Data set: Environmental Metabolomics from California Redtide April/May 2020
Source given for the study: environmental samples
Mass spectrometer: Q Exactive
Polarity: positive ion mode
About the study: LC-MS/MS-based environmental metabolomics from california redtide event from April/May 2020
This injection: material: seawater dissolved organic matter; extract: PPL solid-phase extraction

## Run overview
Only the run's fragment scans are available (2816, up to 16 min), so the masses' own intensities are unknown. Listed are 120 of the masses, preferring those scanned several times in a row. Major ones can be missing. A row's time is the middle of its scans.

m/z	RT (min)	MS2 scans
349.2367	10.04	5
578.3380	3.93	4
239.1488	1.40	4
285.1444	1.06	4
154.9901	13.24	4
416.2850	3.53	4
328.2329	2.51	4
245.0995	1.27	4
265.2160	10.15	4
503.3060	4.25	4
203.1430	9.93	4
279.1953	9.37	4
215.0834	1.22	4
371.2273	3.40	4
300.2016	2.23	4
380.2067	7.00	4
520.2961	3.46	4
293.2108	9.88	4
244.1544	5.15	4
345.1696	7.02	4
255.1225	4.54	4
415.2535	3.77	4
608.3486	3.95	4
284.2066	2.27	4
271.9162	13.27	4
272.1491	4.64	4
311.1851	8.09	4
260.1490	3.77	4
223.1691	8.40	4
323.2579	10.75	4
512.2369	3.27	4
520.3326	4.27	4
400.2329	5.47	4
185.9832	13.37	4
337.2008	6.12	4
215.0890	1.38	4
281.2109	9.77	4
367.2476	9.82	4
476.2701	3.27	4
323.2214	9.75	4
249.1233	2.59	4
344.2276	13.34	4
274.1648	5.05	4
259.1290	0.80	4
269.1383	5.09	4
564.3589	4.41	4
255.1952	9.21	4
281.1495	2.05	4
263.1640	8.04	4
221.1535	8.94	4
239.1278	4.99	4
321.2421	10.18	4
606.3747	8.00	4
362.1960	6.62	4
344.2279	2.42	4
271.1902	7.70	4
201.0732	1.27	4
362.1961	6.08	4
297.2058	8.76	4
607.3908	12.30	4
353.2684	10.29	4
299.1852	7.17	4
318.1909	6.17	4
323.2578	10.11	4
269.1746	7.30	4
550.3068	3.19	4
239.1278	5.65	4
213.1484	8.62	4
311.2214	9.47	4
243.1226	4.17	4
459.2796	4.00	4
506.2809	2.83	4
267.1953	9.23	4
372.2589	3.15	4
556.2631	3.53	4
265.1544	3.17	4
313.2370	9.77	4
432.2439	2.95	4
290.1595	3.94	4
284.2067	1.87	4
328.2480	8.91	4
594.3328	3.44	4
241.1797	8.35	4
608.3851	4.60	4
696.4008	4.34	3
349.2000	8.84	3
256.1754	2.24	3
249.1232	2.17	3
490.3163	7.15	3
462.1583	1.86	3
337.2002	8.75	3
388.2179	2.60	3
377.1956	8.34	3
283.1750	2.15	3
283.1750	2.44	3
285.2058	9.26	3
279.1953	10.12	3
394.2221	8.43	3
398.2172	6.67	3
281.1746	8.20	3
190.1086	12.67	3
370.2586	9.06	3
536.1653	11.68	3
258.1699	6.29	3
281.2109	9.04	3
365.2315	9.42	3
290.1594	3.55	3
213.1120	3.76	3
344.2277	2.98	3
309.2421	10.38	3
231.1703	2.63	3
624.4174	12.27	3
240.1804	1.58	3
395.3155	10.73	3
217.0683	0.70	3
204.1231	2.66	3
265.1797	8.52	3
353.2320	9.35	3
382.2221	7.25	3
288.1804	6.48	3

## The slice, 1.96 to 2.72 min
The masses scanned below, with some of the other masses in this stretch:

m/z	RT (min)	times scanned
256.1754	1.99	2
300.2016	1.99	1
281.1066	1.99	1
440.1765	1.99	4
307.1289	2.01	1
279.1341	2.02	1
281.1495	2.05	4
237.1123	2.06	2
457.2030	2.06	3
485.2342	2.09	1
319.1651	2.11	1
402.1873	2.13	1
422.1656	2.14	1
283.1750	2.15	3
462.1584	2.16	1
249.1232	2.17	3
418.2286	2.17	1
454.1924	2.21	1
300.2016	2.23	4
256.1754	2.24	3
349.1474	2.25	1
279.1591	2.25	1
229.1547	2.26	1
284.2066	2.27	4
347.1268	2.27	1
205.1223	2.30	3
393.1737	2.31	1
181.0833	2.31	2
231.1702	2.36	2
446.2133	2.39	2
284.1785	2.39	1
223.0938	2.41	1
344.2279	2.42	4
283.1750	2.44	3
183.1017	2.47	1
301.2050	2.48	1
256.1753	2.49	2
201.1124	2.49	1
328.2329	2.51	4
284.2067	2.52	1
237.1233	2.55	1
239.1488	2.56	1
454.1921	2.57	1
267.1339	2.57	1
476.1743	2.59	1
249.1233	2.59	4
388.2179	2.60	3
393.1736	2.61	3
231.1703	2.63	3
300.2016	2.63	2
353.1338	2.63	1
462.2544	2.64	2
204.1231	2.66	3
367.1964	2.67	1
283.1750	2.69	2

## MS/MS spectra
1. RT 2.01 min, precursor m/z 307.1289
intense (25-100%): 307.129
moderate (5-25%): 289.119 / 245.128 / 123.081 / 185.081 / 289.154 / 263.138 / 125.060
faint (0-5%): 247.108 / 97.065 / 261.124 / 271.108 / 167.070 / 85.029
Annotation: Likely formula C15H18N2O5 ([M+H]+, ion C15H19N2O5+). Confidence 0.72.
Annotated peaks:
- 85.029 = C4H5O2+
- 97.065 = C6H9O+
- 125.060 = C7H9O2+ (loss of C8H10N2O3)
- 167.070 = C9H11O3+ (loss of C6H8N2O2)
- 185.081 = C9H13O4+ (loss of C6H6N2O)
- 245.128 = C14H17N2O2+ (loss of CH2O3)
- 247.108 = C13H15N2O3+ (loss of C2H4O2)
- 261.124 = C14H17N2O3+ (loss of CH2O2)
- 271.108 = C15H15N2O3+ (loss of 2 H2O)
- 289.119 = C15H17N2O4+ (loss of H2O)
- 307.129 = C15H19N2O5+ (precursor)

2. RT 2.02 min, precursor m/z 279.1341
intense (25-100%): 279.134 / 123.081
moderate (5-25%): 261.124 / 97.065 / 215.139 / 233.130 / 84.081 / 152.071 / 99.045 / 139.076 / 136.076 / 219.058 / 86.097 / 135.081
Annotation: Likely formula C14H18N2O4 ([M+H]+, ion C14H19N2O4+). Confidence 0.81.
Annotated peaks:
- 84.081 = C5H10N+ (loss of C9H9NO4)
- 86.097 = C5H12N+ (loss of C9H7NO4)
- 97.065 = C6H9O+ (loss of C8H10N2O3)
- 99.045 = C5H7O2+ (loss of C9H12N2O2)
- 136.076 = C8H10NO+ (loss of C6H9NO3)
- 139.076 = C8H11O2+ (loss of C6H8N2O2)
- 152.071 = C8H10NO2+ (loss of C6H9NO2)
- 261.124 = C14H17N2O3+ (loss of H2O)
- 279.134 = C14H19N2O4+ (precursor)

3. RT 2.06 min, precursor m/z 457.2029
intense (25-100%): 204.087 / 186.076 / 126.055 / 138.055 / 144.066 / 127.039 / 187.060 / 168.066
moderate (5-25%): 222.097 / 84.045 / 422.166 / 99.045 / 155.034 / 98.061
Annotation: Likely formula C17H29NO12 ([M+NH4]+, ion C17H33N2O12+). Confidence 0.93.
Annotated peaks:
- 84.045 = C4H6NO+
- 98.061 = C5H8NO+
- 99.045 = C5H7O2+
- 126.055 = C6H8NO2+
- 127.039 = C6H7O3+
- 138.055 = C7H8NO2+
- 144.066 = C6H10NO3+
- 155.034 = C7H7O4+
- 168.066 = C8H10NO3+
- 186.076 = C8H12NO4+
- 187.060 = C8H11O5+
- 204.087 = C8H14NO5+
- 222.097 = C8H16NO6+
- 422.166 = C17H28NO11+ (loss of H2O + NH3)

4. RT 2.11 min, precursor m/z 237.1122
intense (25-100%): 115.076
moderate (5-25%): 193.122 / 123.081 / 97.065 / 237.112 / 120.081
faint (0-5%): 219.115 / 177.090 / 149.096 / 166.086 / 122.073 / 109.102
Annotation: Likely formula C13H16O4 ([M+H]+, ion C13H17O4+). Confidence 0.92.
Annotated peaks:
- 97.065 = C6H9O+ (loss of C7H8O3)
- 115.076 = C6H11O2+ (loss of C7H6O2)
- 193.122 = C12H17O2+ (loss of CO2)
- 237.112 = C13H17O4+ (precursor)

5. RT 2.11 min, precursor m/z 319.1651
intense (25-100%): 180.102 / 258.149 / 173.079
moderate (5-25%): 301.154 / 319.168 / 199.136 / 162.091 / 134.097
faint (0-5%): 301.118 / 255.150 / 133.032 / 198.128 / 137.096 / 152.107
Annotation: Likely formula C17H22N2O4 ([M+H]+, ion C17H23N2O4+). Confidence 0.86.
Annotated peaks:
- 134.097 = C9H12N+ (loss of C8H11NO4)
- 162.091 = C10H12NO+ (loss of C7H11NO3)
- 180.102 = C10H14NO2+ (loss of C7H9NO2)
- 258.149 = C16H20NO2+ (loss of CH3NO2)
- 319.168 = C17H23N2O4+ (precursor)
Candidates for C17H22N2O4 [M+H]+, with the chance of each:
- Cc1c(C(=O)O)[nH]c(C(C)(C)c2[nH]c(C(=O)O)c(C)c2C)c1C 0.15
- not listed 0.85

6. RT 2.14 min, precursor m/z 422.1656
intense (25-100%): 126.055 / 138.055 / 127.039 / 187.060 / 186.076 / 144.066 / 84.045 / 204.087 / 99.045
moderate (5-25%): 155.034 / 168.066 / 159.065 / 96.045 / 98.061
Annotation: Composition C17H28NO11+; not identified further. Confidence 1.00.
Annotated peaks:
- 84.045 = C4H6NO+
- 96.045 = C5H6NO+
- 98.061 = C5H8NO+
- 99.045 = C5H7O2+
- 126.055 = C6H8NO2+
- 127.039 = C6H7O3+
- 138.055 = C7H8NO2+
- 144.066 = C6H10NO3+
- 155.034 = C7H7O4+
- 159.065 = C7H11O4+
- 168.066 = C8H10NO3+
- 186.076 = C8H12NO4+
- 187.060 = C8H11O5+
- 204.087 = C8H14NO5+

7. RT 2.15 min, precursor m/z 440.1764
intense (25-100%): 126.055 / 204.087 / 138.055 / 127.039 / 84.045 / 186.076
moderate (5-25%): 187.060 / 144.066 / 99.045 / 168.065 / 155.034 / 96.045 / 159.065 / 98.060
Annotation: Likely formula C17H29NO12 ([M+H]+, ion C17H30NO12+). Confidence 0.97.
Annotated peaks:
- 84.045 = C4H6NO+
- 96.045 = C5H6NO+
- 98.060 = C5H8NO+
- 99.045 = C5H7O2+
- 126.055 = C6H8NO2+
- 127.039 = C6H7O3+
- 138.055 = C7H8NO2+
- 144.066 = C6H10NO3+
- 155.034 = C7H7O4+
- 159.065 = C7H11O4+
- 168.065 = C8H10NO3+
- 186.076 = C8H12NO4+
- 187.060 = C8H11O5+
- 204.087 = C8H14NO5+

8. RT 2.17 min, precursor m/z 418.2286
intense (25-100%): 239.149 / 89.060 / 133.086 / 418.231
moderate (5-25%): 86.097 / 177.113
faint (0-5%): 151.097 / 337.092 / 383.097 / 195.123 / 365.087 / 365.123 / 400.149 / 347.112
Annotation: Likely formula C16H32O11 ([M+NH4]+, ion C16H36NO11+). Confidence 0.97.
Annotated peaks:
- 89.060 = C4H9O2+
- 151.097 = C6H15O4+
- 177.113 = C8H17O4+
- 239.149 = C10H23O6+ (loss of C6H13NO5)
- 418.231 = C16H36NO11+ (precursor)
Candidates for C16H32O11 [M+NH4]+, with the chance of each:
- OCCOCCOCCOCCOCCOC1OC(CO)C(O)C(O)C1O (in silico) 0.20
- not listed 0.80

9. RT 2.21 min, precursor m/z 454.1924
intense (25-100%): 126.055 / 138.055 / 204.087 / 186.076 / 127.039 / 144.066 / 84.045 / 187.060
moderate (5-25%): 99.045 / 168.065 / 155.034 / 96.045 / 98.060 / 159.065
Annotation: Composition C18H32NO12+; not identified further. Confidence 1.00.
Annotated peaks:
- 84.045 = C4H6NO+
- 96.045 = C5H6NO+
- 98.060 = C5H8NO+
- 99.045 = C5H7O2+
- 126.055 = C6H8NO2+
- 127.039 = C6H7O3+
- 138.055 = C7H8NO2+
- 144.066 = C6H10NO3+
- 155.034 = C7H7O4+
- 159.065 = C7H11O4+
- 168.065 = C8H10NO3+
- 186.076 = C8H12NO4+
- 187.060 = C8H11O5+
- 204.087 = C8H14NO5+

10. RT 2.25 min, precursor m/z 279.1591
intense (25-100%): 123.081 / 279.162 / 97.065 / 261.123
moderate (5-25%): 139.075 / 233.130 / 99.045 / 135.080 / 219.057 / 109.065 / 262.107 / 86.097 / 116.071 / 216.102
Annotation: Candidate ion formulas, none certain: C16H23O4+, score 0.78. The first would be C16H22O4 as [M+H]+. Assuming C16H23O4+: assigned ions: 139.075 C8H11O2+, 109.065 C7H9O+, 99.045 C5H7O2+, 97.065 C6H9O+.

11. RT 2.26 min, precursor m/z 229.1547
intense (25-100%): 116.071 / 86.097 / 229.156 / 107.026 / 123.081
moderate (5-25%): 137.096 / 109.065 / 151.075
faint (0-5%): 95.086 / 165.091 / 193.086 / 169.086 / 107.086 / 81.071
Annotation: Likely formula C11H20N2O3 ([M+H]+, ion C11H21N2O3+). Confidence 0.99.
Annotated peaks:
- 81.071 = C6H9+ (loss of C5H12N2O3)
- 86.097 = C5H12N+ (loss of C6H9NO3)
- 95.086 = C7H11+ (loss of C4H10N2O3)
- 107.086 = C8H11+ (loss of C3H10N2O3)
- 109.065 = C7H9O+ (loss of C4H12N2O2)
- 116.071 = C5H10NO2+ (loss of C6H11NO)
- 151.075 = C9H11O2+
- 165.091 = C10H13O2+
- 169.086 = C9H13O3+ (loss of C2H8N2)
- 229.156 = C11H21N2O3+ (precursor)

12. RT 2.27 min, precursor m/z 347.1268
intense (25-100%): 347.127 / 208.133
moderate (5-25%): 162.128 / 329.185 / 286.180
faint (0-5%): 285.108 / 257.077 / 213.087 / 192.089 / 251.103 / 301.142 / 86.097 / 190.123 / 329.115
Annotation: Candidate ion formulas, none certain: C14H23N2O6S+, score 0.70; C17H20ClN4O2+, score 0.29. The first would be C14H22N2O6S as [M+H]+. Assuming C14H23N2O6S+: fragment formulas: 285.108 C12H17N2O6+, 257.077 C10H13N2O6+, 251.103 C12H15N2O4+, 213.087 C9H13N2O4+, 208.133 C12H18NO2+, 190.123 C12H16NO+, 162.128 C11H16N+, 86.097 C5H12N+.

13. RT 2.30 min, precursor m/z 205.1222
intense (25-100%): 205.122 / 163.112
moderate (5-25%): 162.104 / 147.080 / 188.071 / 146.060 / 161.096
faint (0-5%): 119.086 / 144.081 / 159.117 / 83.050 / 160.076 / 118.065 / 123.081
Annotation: Composition C13H17O2+; not identified further. Confidence 0.94.
Annotated peaks:
- 119.086 = C9H11+ (loss of C4H6O2)
- 147.080 = C10H11O+ (loss of C3H6O)
- 161.096 = C11H13O+ (loss of C2H4O)
- 162.104 = C11H14O+•
- 163.112 = C11H15O+ (loss of C2H2O)
- 205.122 = C13H17O2+ (precursor)

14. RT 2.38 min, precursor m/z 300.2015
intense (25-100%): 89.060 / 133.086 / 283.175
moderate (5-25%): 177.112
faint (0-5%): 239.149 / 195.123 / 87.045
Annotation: Best structure, with high confidence: Hexaethylene glycol, OCCOCCOCCOCCOCCOCCO (C12H26O7, [M+NH4]+). Confidence 0.95. Likely class: Organooxygen compounds.
Annotated peaks:
- 89.060 = C4H9O2+ (piece *CCOCCO)
- 239.149 = C10H23O6+ (piece *OCCOCCOCCOCCOCCO)
- 283.175 = C12H27O7+ (loss of NH3)
Candidates for C12H26O7 [M+NH4]+, with the chance of each:
- Hexaethylene glycol, OCCOCCOCCOCCOCCOCCO 0.95
- not listed 0.05

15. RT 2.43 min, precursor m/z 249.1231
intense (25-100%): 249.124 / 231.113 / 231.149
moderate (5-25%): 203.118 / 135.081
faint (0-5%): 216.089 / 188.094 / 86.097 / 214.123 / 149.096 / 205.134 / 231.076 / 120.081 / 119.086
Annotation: Composition C13H17N2O3+; not identified further. Confidence 0.92.
Annotated peaks:
- 203.118 = C12H15N2O+ (loss of CH2O2)
- 231.113 = C13H15N2O2+ (loss of H2O)
- 249.124 = C13H17N2O3+ (precursor)

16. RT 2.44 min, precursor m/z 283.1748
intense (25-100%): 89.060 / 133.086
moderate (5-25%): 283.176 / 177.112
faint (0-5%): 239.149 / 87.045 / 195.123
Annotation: [M+H]+, C12H26O7, OCCOCCOCCOCCOCCOCCO, Hexaethylene glycol [level 2].
Annotated peaks:
- 87.045 = C4H7O2+
- 89.060 = C4H9O2+ (piece *CCOCCO)
- 177.112 = C8H17O4+ (piece *CCOCCOCCOCCO)
- 195.123 = C8H19O5+ (piece *OCCOCCOCCOCCO)
- 239.149 = C10H23O6+ (loss of C2H4O)
- 283.176 = C12H27O7+ (precursor)

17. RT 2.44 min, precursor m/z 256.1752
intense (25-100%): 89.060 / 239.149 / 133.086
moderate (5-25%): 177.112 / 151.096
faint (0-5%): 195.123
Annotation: Best structure, with high confidence: pentaethylene glycol, OCCOCCOCCOCCOCCO (C10H22O6, [M+NH4]+). Confidence 0.91.
Annotated peaks:
- 89.060 = C4H9O2+ (piece *CCOCCO)
- 151.096 = C6H15O4+ (piece *OCCOCCOCCO)
- 177.112 = C8H17O4+ (piece *CCOCCOCCOCCO)
- 195.123 = C8H19O5+ (piece *OCCOCCOCCOCCO)
- 239.149 = C10H23O6+ (loss of NH3)
Candidates for C10H22O6 [M+NH4]+, with the chance of each:
- pentaethylene glycol, OCCOCCOCCOCCOCCO 0.91
- not listed 0.09

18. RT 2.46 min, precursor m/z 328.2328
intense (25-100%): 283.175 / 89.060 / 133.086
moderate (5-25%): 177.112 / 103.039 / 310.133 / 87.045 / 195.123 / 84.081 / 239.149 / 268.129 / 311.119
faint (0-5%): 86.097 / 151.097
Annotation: Likely formula C14H30O7 ([M+NH4]+, ion C14H34NO7+). Confidence 0.95.
Annotated peaks:
- 87.045 = C4H7O2+
- 89.060 = C4H9O2+
- 103.039 = C4H7O3+
- 177.112 = C8H17O4+
- 195.123 = C8H19O5+ (loss of C6H15NO2)
- 239.149 = C10H23O6+ (loss of C4H11NO)
- 283.175 = C12H27O7+ (loss of C2H7N)

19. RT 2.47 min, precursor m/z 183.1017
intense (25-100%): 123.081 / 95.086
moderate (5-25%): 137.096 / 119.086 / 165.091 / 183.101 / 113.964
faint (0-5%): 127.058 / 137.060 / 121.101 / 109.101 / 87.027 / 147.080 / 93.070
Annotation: Likely formula C10H14O3 ([M+H]+, ion C10H15O3+). Confidence 0.88.
Annotated peaks:
- 95.086 = C7H11+ (loss of C3H4O3)
- 119.086 = C9H11+ (loss of CH2O2 + H2O)
- 165.091 = C10H13O2+ (loss of H2O)
- 183.101 = C10H15O3+ (precursor)

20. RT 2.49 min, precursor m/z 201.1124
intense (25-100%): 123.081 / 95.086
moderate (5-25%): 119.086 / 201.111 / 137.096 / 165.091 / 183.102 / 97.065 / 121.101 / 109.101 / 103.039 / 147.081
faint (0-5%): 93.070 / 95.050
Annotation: Composition C10H17O4+; not identified further. Confidence 0.99.
Annotated peaks:
- 93.070 = C7H9+ (loss of C3H8O4)
- 95.086 = C7H11+ (loss of C3H6O4)
- 97.065 = C6H9O+ (loss of C4H8O3)
- 103.039 = C4H7O3+ (loss of C6H10O)
- 109.101 = C8H13+ (loss of C2H4O4)
- 119.086 = C9H11+
- 147.081 = C10H11O+ (loss of 3 H2O)
- 165.091 = C10H13O2+ (loss of 2 H2O)
- 183.102 = C10H15O3+ (loss of H2O)
- 201.111 = C10H17O4+ (precursor)

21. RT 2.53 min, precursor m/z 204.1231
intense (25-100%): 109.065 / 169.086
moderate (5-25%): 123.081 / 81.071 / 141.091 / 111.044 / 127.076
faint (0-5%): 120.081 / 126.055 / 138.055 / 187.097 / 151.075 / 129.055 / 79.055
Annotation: Composition C9H18NO4+; not identified further. Confidence 1.00.
Annotated peaks:
- 81.071 = C6H9+ (loss of C3H9NO4)
- 109.065 = C7H9O+
- 111.044 = C6H7O2+
- 127.076 = C7H11O2+ (loss of C2H7NO2)
- 141.091 = C8H13O2+ (loss of CH5NO2)
- 169.086 = C9H13O3+ (loss of H2O + NH3)

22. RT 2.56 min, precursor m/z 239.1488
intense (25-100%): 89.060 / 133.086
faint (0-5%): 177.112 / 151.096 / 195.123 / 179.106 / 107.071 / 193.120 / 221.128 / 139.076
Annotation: Elutes with scan 17, and the two masses fit one molecule, C10H22O6, as [M+NH4]+ there and [M+H]+ here. [M+H]+ of C10H22O6, probably pentaethylene glycol, OCCOCCOCCOCCOCCO. Confidence 0.89.
Annotated peaks:
- 89.060 = C4H9O2+ (piece *CCOCCO)
- 177.112 = C8H17O4+ (piece *CCOCCOCCOCCO)
Candidates for C10H22O6 [M+H]+, with the chance of each:
- pentaethylene glycol, OCCOCCOCCOCCOCCO 0.89
- not listed 0.11

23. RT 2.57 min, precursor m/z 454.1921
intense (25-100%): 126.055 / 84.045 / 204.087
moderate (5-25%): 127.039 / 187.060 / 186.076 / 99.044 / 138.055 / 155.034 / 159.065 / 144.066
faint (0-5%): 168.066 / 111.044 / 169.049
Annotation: Composition C18H32NO12+; not identified further. Confidence 1.00.
Annotated peaks:
- 84.045 = C4H6NO+
- 99.044 = C5H7O2+
- 126.055 = C6H8NO2+
- 127.039 = C6H7O3+
- 138.055 = C7H8NO2+
- 144.066 = C6H10NO3+
- 155.034 = C7H7O4+
- 159.065 = C7H11O4+
- 168.066 = C8H10NO3+
- 186.076 = C8H12NO4+
- 187.060 = C8H11O5+
- 204.087 = C8H14NO5+

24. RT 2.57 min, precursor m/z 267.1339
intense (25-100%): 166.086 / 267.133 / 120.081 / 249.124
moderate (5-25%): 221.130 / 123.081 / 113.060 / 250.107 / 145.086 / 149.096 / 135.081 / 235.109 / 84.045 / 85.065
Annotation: Likely formula C13H18N2O4 ([M+H]+, ion C13H19N2O4+). Confidence 0.99.
Annotated peaks:
- 84.045 = C4H6NO+ (loss of C9H13NO3)
- 85.065 = C5H9O+ (loss of C8H10N2O3)
- 113.060 = C6H9O2+ (loss of C7H10N2O2)
- 120.081 = C8H10N+ (loss of C5H9NO4)
- 145.086 = C7H13O3+ (loss of C6H6N2O)
- 166.086 = C9H12NO2+ (loss of C4H7NO2)
- 221.130 = C12H17N2O2+ (loss of CH2O2)
- 249.124 = C13H17N2O3+ (loss of H2O)
- 267.133 = C13H19N2O4+ (precursor)

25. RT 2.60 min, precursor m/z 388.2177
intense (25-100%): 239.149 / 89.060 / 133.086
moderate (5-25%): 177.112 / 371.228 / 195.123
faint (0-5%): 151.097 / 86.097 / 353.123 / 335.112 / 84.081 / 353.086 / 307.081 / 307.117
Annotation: Likely formula C15H30O10 ([M+NH4]+, ion C15H34NO10+). Confidence 0.94.
Annotated peaks:
- 89.060 = C4H9O2+
- 151.097 = C6H15O4+
- 177.112 = C8H17O4+
- 195.123 = C8H19O5+ (loss of C7H15NO5)
- 239.149 = C10H23O6+ (loss of C5H11NO4)

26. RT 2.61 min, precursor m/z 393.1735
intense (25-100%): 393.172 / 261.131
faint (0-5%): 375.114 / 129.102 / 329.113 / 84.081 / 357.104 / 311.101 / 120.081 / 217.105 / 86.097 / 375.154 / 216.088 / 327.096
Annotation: Comes out with scan 25, and together they fit one molecule, C15H30O10, as [M+NH4]+ there and [M+Na]+ here. That would make the ion C15H30NaO10+.
Annotated peaks:
- 217.105 = C8H18NaO5+ (loss of C7H12O5)
- 261.131 = C10H22NaO6+ (loss of C5H8O4)
- 393.172 = C15H30NaO10+ (precursor)

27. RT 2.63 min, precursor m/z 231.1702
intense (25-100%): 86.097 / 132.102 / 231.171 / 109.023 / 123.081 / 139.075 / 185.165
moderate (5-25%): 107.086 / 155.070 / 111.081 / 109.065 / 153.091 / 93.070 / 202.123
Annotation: Likely formula C11H22N2O3 ([M+H]+, ion C11H23N2O3+). A better scan would help confirm this. Confidence 0.92.
Annotated peaks:
- 86.097 = C5H12N+ (loss of C6H11NO3)
- 93.070 = C7H9+
- 107.086 = C8H11+
- 109.065 = C7H9O+
- 111.081 = C7H11O+ (loss of C4H12N2O2)
- 132.102 = C6H14NO2+ (loss of C5H9NO)
- 139.075 = C8H11O2+
- 153.091 = C9H13O2+
- 185.165 = C10H21N2O+ (loss of CH2O2)
- 231.171 = C11H23N2O3+ (precursor)

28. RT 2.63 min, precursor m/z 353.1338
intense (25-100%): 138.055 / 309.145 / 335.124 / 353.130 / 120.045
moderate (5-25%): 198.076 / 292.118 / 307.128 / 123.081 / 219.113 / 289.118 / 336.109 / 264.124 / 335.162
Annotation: Composition C16H21N2O7+; not identified further. Confidence 0.99.
Annotated peaks:
- 120.045 = C7H6NO+
- 138.055 = C7H8NO2+
- 198.076 = C9H12NO4+ (loss of C7H9NO3)
- 219.113 = C12H15N2O2+ (loss of C4H6O5)
- 264.124 = C14H18NO4+ (loss of C2H3NO3)
- 289.118 = C15H17N2O4+ (loss of CH2O2 + H2O)
- 292.118 = C15H18NO5+ (loss of CH3NO2)
- 309.145 = C15H21N2O5+ (loss of CO2)
- 335.124 = C16H19N2O6+ (loss of H2O)
- 336.109 = C16H18NO7+ (loss of NH3)

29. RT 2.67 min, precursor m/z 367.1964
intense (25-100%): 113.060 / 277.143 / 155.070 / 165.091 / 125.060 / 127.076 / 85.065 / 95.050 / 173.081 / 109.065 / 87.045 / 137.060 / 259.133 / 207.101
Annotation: By mass alone: 173.081 C8H13O4+, 155.070 C8H11O3+, 127.076 C7H11O2+, 125.060 C7H9O2+, 113.060 C6H9O2+, 109.065 C7H9O+, 95.050 C6H7O+, 87.045 C4H7O2+, 85.065 C5H9O+.

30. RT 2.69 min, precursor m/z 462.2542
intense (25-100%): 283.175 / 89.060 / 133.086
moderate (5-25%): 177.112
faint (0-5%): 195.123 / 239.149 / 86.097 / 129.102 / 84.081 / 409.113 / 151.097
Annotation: Likely formula C18H36O12 ([M+NH4]+, ion C18H40NO12+). Confidence 0.98.
Annotated peaks:
- 89.060 = C4H9O2+
- 177.112 = C8H17O4+
- 195.123 = C8H19O5+
- 239.149 = C10H23O6+
- 283.175 = C12H27O7+ (loss of C6H13NO5)
Candidates for C18H36O12 [M+NH4]+, with the chance of each:
- OCCOCCOCCOCCOCCOCCOC1OC(CO)C(O)C(O)C1O (in silico) 0.20
- not listed 0.80

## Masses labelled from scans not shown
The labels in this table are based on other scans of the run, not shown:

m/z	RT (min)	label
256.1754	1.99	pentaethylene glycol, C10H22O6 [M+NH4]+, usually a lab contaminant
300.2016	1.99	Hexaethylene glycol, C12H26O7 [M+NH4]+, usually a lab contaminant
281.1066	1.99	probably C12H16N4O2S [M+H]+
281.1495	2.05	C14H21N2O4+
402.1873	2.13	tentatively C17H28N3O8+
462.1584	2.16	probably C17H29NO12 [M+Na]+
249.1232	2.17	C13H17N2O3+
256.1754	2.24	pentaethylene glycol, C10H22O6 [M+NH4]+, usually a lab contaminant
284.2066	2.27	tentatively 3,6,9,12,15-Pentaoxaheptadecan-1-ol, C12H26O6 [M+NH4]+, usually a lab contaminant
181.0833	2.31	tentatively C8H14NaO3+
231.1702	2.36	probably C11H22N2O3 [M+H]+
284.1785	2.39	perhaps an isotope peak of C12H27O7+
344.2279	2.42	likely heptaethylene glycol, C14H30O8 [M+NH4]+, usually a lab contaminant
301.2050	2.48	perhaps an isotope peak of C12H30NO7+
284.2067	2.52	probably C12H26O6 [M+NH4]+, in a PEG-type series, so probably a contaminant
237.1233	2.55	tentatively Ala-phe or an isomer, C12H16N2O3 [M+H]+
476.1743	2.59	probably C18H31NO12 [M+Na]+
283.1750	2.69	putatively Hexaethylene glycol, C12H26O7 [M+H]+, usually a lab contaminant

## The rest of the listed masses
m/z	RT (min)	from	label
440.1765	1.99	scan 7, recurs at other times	probably C17H29NO12 [M+H]+ (perhaps background, or a peak's tail)
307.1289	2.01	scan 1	probably C15H18N2O5 [M+H]+
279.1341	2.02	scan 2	probably C14H18N2O4 [M+H]+
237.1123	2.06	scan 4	probably C13H16O4 [M+H]+
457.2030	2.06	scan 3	probably C17H29NO12 [M+NH4]+
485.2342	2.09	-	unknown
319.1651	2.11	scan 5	probably C17H22N2O4 [M+H]+
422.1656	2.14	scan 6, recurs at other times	C17H28NO11+ (perhaps background, or a peak's tail)
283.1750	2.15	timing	probably [M+H]+ of the molecule that gives 300.2016 (Hexaethylene glycol), usually a lab contaminant
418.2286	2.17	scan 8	probably C16H32O11 [M+NH4]+, in a PEG-type series, so probably a contaminant
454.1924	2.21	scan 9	C18H32NO12+
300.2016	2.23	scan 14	Hexaethylene glycol, C12H26O7 [M+NH4]+, usually a lab contaminant
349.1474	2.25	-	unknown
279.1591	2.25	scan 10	unknown
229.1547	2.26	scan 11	probably C11H20N2O3 [M+H]+
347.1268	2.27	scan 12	unknown
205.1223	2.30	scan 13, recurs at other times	C13H17O2+ (perhaps background, or a peak's tail)
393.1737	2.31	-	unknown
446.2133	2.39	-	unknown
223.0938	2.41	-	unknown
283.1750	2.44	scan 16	putatively Hexaethylene glycol, C12H26O7 [M+H]+, usually a lab contaminant
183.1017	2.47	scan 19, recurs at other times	probably C10H14O3 [M+H]+ (perhaps background, or a peak's tail)
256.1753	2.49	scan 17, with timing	probably [M+NH4]+ of the molecule that gives 239.1488 (likely pentaethylene glycol), usually a lab contaminant
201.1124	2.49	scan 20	C10H17O4+
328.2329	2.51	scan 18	probably C14H30O7 [M+NH4]+, in a PEG-type series, so probably a contaminant
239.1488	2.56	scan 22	likely pentaethylene glycol, C10H22O6 [M+H]+, usually a lab contaminant
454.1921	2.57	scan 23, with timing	probably [M+H]+ of the molecule that gives 476.1743 (C18H31NO12)
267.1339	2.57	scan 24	probably C13H18N2O4 [M+H]+
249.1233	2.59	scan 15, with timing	probably [M+H-H2O]+ of the molecule that gives 267.1339 (C13H18N2O4)
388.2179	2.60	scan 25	probably C15H30O10 [M+NH4]+
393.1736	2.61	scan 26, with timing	probably [M+Na]+ of the molecule that gives 388.2179 (C15H30O10)
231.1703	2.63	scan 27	probably C11H22N2O3 [M+H]+
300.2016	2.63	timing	probably [M+NH4]+ of the molecule that gives 283.1750 (putatively Hexaethylene glycol), usually a lab contaminant
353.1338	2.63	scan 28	C16H21N2O7+
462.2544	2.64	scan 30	probably C18H36O12 [M+NH4]+, in a PEG-type series, so probably a contaminant
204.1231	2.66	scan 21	C9H18NO4+
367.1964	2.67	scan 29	unknown

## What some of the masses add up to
- At 2.23 min, 2 masses probably come from one molecule, Hexaethylene glycol (C12H26O7), usually a lab contaminant: 300.2016 [M+NH4]+ and 283.1750 [M+H]+.
- At 2.56 min, 2 masses probably come from one molecule, likely pentaethylene glycol (C10H22O6), usually a lab contaminant: 239.1488 [M+H]+ and 256.1753 [M+NH4]+.
- At 2.57 min, 2 masses probably come from one molecule, C13H18N2O4: 267.1339 [M+H]+ and 249.1233 [M+H-H2O]+.
- At 2.59 min, 2 masses probably come from one molecule, C18H31NO12: 476.1743 [M+Na]+ and 454.1921 [M+H]+.
- At 2.60 min, 2 masses probably come from one molecule, C15H30O10: 388.2179 [M+NH4]+ and 393.1736 [M+Na]+.
- At 2.69 min, 2 masses probably come from one molecule, putatively Hexaethylene glycol (C12H26O7), usually a lab contaminant: 283.1750 [M+H]+ and 300.2016 [M+NH4]+.